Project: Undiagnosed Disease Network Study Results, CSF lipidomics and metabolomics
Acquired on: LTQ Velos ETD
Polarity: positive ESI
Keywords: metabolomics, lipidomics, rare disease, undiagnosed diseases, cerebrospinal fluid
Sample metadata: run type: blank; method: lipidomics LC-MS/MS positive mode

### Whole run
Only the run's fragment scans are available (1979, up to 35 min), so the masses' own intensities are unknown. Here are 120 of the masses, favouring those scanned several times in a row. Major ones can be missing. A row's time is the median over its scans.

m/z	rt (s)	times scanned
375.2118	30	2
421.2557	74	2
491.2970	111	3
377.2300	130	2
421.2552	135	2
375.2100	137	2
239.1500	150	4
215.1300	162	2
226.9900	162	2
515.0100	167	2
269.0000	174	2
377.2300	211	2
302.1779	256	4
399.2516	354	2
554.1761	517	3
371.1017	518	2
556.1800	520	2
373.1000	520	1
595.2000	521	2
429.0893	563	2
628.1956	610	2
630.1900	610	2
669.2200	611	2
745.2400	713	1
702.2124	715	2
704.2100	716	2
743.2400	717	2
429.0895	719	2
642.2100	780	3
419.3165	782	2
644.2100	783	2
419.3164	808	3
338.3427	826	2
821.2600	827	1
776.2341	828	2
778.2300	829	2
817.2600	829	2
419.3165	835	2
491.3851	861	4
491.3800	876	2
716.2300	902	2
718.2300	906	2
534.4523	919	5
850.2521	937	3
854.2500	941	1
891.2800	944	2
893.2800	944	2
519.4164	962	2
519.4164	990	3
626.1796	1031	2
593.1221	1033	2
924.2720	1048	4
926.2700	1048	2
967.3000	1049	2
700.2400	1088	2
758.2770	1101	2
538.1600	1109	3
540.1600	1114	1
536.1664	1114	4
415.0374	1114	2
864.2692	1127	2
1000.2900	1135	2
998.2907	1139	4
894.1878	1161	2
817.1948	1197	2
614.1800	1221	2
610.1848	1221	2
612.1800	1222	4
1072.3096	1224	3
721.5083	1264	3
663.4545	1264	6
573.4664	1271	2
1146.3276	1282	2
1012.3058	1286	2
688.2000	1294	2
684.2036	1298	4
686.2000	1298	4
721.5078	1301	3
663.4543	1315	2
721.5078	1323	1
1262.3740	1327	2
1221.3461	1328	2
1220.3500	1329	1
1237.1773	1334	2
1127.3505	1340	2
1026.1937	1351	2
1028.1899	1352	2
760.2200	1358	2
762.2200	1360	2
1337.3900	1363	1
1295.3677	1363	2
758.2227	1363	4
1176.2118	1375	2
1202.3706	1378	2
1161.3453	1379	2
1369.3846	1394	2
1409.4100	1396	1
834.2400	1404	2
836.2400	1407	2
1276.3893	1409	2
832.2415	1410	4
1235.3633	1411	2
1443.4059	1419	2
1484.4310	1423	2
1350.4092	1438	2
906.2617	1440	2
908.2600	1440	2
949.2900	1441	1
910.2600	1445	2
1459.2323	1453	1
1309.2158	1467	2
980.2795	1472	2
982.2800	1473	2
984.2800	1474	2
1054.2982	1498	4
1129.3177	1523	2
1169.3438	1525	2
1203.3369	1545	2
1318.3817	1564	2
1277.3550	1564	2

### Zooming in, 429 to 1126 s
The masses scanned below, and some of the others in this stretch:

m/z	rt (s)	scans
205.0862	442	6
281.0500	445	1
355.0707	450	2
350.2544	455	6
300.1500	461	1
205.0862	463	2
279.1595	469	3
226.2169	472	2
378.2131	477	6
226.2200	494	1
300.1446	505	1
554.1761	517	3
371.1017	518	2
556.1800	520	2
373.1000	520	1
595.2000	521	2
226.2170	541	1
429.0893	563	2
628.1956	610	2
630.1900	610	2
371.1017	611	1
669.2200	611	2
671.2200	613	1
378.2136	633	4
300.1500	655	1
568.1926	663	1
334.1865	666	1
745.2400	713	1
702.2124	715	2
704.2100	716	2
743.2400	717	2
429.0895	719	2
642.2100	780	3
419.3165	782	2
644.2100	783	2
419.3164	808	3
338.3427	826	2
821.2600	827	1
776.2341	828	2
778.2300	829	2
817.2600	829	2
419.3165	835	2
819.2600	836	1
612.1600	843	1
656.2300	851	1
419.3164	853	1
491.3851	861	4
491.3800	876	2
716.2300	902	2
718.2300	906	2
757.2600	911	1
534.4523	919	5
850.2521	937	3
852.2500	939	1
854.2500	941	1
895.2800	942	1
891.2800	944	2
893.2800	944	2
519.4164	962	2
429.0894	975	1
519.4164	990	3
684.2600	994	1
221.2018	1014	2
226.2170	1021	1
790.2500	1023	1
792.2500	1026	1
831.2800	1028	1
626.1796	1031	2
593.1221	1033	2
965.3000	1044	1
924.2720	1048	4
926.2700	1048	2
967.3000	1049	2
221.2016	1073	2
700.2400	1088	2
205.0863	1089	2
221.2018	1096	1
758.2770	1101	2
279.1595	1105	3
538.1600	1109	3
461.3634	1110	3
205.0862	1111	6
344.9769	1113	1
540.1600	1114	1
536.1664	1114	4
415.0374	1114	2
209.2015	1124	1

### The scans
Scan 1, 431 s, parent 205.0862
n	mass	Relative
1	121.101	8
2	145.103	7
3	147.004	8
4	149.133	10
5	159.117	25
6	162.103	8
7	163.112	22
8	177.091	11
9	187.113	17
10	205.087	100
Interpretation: Tentative composition C12H13O3+. This scan alone may not settle the call.

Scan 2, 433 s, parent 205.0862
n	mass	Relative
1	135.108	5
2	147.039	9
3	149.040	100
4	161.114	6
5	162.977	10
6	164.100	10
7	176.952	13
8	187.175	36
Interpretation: Tentative composition C12H13O3+. This scan alone may not settle the call. Much of the strong signal is not assigned to this ion.

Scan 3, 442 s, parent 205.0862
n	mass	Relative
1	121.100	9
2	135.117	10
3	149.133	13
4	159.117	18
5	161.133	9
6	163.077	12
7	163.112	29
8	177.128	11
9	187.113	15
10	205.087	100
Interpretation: Composition C12H13O3+; not identified further. This scan alone may not settle the call.

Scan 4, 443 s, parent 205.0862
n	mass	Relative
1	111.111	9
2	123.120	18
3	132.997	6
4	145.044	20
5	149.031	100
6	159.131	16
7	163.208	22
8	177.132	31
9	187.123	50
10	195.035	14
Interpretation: Tentative composition C12H13O3+. This scan alone may not settle the call. Much of the strong signal is not assigned to this ion.

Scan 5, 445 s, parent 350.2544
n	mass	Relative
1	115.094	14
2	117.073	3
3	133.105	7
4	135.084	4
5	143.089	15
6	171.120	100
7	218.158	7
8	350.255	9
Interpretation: Ranked ion formulas (unconfirmed): C21H36NOS+, score 0.17. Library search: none.

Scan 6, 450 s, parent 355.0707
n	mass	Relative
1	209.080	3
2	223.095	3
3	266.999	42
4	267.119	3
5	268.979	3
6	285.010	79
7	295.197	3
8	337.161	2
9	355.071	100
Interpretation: Reads as siloxane background ion. (p = 0.95)

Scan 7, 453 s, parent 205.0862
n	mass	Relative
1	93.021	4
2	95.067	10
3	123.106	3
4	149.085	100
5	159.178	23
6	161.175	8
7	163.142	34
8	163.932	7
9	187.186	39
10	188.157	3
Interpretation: Tentative composition C12H13O3+. This scan alone may not settle the call. Much of the strong signal is not assigned to this ion.

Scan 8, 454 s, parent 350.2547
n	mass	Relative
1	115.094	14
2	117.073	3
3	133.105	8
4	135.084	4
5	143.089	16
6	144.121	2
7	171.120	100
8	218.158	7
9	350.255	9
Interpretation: Ranked ion formulas (unconfirmed): C21H36NOS+, score 0.14. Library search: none.

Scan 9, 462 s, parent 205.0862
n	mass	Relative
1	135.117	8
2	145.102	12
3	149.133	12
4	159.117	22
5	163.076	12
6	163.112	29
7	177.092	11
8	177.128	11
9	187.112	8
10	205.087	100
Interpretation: Tentative composition C12H13O3+. This scan alone may not settle the call.

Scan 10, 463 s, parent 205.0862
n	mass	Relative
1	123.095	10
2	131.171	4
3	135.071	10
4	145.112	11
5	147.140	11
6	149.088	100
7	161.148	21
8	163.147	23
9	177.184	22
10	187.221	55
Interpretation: Tentative composition C12H13O3+. This scan alone may not settle the call. Much of the strong signal is not assigned to this ion.

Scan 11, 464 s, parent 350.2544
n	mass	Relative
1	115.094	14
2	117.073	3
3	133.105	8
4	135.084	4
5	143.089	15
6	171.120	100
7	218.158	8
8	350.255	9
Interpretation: Ranked ion formulas (unconfirmed): C21H36NOS+, score 0.17. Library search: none.

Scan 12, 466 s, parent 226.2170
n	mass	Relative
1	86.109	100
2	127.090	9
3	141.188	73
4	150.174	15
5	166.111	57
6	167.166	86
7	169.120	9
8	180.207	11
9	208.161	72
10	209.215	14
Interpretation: Tentative composition C14H28NO+.

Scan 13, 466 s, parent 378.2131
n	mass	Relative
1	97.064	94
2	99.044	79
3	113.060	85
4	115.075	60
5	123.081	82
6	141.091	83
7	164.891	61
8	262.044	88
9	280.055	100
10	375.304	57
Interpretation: Tentative composition C17H32NO8+. This spectrum alone may not be enough to confirm it. (p = 0.52).
Assigned peaks:
- 97.064 C6H9O+
- 99.044 C5H7O2+
- 113.060 C6H9O2+
- 115.075 C6H11O2+
- 123.081 C8H11O+
- 141.091 C8H13O2+

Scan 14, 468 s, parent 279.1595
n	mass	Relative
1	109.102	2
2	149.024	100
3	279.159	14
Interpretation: [M+H]+ of C16H22O4; probably Dibutyl phthalate, CCCCOC(=O)c1ccccc1C(=O)OCCCC or a near isomer. (p = 0.77). Likely class: Benzene and substituted derivatives.
Assigned peaks:
- 149.024 C8H5O3+ (loss of C8H18O)
- 279.159 C16H23O4+ (precursor)

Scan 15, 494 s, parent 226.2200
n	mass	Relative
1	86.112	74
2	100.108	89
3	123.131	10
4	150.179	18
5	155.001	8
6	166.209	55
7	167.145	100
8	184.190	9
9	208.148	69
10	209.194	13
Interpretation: Neutral losses: NH3 to 209.194. Fragments with one fitting formula: 167.145 C11H19O+. Formula: undetermined. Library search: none.

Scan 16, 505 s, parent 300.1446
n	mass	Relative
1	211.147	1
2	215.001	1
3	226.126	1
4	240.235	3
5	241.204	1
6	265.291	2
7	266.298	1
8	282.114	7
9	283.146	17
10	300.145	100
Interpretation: Ranked ion formulas (unconfirmed): C14H23ClN3O2+, score 0.11. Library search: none.

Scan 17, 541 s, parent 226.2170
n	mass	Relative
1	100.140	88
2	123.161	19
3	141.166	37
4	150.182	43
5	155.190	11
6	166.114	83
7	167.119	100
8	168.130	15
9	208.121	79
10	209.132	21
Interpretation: Formula: undetermined. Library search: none.

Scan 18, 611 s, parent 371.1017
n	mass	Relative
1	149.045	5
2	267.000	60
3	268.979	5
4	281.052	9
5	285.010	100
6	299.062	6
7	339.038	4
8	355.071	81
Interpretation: Reads as siloxane background ion. This scan alone may not settle the call. (p = 0.93)

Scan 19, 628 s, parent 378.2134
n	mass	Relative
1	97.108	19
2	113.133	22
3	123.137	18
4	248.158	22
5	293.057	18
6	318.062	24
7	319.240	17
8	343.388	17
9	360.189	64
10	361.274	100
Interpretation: Fragments with one fitting formula: 113.133 C8H17+. Formula: undetermined. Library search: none.

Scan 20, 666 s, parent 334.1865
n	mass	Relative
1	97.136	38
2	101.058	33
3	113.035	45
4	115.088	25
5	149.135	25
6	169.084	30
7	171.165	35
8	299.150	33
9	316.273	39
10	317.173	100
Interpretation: Neutral losses: H2O + NH3 to 299.150. Fragments with one fitting formula: 115.088 C5H11N2O+. Formula: undetermined. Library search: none.

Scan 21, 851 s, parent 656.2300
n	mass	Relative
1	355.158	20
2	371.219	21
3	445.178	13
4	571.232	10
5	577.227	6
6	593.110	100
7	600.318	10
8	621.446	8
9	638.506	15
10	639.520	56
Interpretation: Reads as siloxane background ion. This scan alone may not settle the call. (p = 0.93)

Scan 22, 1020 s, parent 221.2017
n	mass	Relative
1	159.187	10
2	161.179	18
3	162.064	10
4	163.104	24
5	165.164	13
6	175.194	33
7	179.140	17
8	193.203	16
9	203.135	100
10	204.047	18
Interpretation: Neutral losses: C2H4O2 to 161.179. Fragments with one fitting formula: 159.187 C9H23N2+. Formula: undetermined. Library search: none.

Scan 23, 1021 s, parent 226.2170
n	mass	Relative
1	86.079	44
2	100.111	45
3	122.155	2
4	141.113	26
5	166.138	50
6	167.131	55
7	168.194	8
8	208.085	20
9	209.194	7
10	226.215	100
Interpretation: Tentative composition C14H28NO+.

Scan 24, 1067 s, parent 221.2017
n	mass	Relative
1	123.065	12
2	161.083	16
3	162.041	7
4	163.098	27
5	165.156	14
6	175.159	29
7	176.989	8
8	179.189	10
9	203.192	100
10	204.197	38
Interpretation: Neutral losses: H2O to 203.192, C2H6O to 175.159. Formula: undetermined. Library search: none.

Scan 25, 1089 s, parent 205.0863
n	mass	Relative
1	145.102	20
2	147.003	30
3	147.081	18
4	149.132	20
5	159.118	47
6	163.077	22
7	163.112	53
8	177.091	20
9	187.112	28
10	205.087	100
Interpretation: Tentative composition C12H13O3+. This scan alone may not settle the call.

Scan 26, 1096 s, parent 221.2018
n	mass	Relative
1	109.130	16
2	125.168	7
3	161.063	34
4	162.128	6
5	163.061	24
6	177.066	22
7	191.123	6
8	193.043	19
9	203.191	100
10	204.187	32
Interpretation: Neutral losses: H2O to 203.191. Fragments with one fitting formula: 162.128 C11H16N+. Formula: undetermined. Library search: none.

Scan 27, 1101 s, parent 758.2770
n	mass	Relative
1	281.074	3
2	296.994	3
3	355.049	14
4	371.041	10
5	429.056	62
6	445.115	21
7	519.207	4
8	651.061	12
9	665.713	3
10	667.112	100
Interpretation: Reads as siloxane background ion. This scan alone may not settle the call. (p = 0.93)

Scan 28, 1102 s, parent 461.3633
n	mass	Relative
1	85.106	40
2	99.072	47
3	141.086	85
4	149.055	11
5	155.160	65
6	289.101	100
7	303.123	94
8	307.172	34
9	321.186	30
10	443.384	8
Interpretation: Composition C29H49O4+; not identified further. This scan alone may not settle the call. Much of the strong signal is not assigned to this ion.

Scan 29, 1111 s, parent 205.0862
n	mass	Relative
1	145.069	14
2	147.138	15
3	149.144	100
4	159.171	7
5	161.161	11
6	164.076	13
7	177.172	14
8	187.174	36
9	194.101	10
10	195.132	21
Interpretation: Tentative composition C12H13O3+. This scan alone may not settle the call. Much of the strong signal is not assigned to this ion.

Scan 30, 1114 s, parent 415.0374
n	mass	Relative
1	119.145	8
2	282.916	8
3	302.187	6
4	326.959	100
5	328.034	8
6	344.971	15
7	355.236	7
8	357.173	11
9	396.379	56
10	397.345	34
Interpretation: Reads as inorganic or metal-containing ion. This scan alone may not settle the call. (p = 0.78)

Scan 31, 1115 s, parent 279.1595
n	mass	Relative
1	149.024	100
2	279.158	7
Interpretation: C16H23O4+; most likely C16H22O4 as [M+H]+. No structure assigned. (p = 0.77). Likely class: Benzene and substituted derivatives.
Candidates for C16H22O4 [M+H]+, with the chance of each:
- Octyl hydrogen phthalate, CCCCCCCCOC(=O)c1ccccc1C(=O)O, p=0.25
- Diisobutyl phthalate, CC(C)COC(=O)c1ccccc1C(=O)OCC(C)C, p=0.05
- Dibutyl phthalate, CCCCOC(=O)c1ccccc1C(=O)OCCCC, p=0.05
- something else, p=0.65
Assigned peaks:
- 149.024 C8H5O3+ (loss of C8H18O)
- 279.158 C16H23O4+ (precursor)

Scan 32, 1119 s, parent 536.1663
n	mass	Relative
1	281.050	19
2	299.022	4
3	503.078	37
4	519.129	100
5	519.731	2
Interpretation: Reads as siloxane background ion. This scan alone may not settle the call. (p = 0.93)

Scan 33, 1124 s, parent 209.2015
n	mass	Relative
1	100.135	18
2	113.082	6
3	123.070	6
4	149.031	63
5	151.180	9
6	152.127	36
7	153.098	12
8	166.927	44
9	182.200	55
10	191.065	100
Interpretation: Composition C13H25N2+; not identified further. This scan alone may not settle the call.

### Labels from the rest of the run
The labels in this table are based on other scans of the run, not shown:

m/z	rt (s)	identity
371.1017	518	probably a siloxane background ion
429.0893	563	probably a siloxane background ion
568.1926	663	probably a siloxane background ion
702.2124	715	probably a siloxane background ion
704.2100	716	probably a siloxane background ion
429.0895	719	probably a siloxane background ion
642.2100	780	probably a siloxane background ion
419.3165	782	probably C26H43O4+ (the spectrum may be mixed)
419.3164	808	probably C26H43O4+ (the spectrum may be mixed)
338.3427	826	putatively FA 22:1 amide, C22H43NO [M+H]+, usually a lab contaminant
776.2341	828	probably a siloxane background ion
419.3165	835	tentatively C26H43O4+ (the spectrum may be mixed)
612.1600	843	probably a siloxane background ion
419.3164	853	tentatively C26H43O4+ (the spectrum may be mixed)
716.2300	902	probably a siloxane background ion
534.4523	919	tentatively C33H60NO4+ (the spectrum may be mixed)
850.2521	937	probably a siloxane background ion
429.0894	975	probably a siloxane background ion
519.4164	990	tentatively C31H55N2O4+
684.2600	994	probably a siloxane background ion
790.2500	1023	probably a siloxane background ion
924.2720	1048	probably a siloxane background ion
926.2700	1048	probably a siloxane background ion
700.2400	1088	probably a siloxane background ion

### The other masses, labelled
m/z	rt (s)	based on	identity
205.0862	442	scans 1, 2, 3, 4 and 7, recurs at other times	tentatively C12H13O3+ (perhaps background, or a peak's tail)
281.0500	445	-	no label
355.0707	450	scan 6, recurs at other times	probably a siloxane background ion (perhaps background, or a peak's tail)
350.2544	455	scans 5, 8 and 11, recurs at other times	no label (perhaps background, or a peak's tail)
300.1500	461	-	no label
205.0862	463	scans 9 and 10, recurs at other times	tentatively C12H13O3+ (perhaps background, or a peak's tail)
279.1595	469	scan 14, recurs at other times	likely Dibutyl phthalate or an isomer, C16H22O4 [M+H]+, usually a lab contaminant (perhaps background, or a peak's tail)
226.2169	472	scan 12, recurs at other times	tentatively C14H28NO+ (perhaps background, or a peak's tail)
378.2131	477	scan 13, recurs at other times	tentatively C17H32NO8+ (perhaps background, or a peak's tail)
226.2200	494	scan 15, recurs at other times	no label (perhaps background, or a peak's tail)
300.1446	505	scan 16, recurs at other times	no label (perhaps background, or a peak's tail)
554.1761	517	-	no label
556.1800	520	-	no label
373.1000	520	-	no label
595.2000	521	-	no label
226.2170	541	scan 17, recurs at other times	no label (perhaps background, or a peak's tail)
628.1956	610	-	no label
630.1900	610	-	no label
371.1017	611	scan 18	probably a siloxane background ion
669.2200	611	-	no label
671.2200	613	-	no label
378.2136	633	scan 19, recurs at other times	no label (perhaps background, or a peak's tail)
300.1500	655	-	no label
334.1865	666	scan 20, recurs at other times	no label (perhaps background, or a peak's tail)
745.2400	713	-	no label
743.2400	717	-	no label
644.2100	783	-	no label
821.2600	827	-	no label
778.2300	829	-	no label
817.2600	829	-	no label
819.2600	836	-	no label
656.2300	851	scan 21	probably a siloxane background ion
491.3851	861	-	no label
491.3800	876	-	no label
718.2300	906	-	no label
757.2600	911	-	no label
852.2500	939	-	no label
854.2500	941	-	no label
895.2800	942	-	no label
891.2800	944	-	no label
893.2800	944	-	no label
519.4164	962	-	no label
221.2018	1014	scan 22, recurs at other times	no label (perhaps background, or a peak's tail)
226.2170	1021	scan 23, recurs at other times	tentatively C14H28NO+ (perhaps background, or a peak's tail)
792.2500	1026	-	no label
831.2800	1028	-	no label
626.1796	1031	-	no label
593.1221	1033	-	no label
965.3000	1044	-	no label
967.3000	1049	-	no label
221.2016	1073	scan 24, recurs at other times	no label (perhaps background, or a peak's tail)
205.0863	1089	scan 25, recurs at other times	tentatively C12H13O3+ (perhaps background, or a peak's tail)
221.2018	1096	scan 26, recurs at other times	no label (perhaps background, or a peak's tail)
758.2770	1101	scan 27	probably a siloxane background ion
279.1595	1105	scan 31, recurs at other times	probably C16H22O4 [M+H]+ (perhaps background, or a peak's tail)
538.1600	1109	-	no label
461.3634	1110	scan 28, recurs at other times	probably C29H49O4+ (the spectrum may be mixed) (perhaps background, or a peak's tail)
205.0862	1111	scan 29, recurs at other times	tentatively C12H13O3+ (the spectrum may be mixed) (perhaps background, or a peak's tail)
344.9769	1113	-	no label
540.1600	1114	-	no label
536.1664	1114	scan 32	probably a siloxane background ion
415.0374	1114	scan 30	probably an inorganic or metal-containing ion
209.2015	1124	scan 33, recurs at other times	probably C13H25N2+ (perhaps background, or a peak's tail)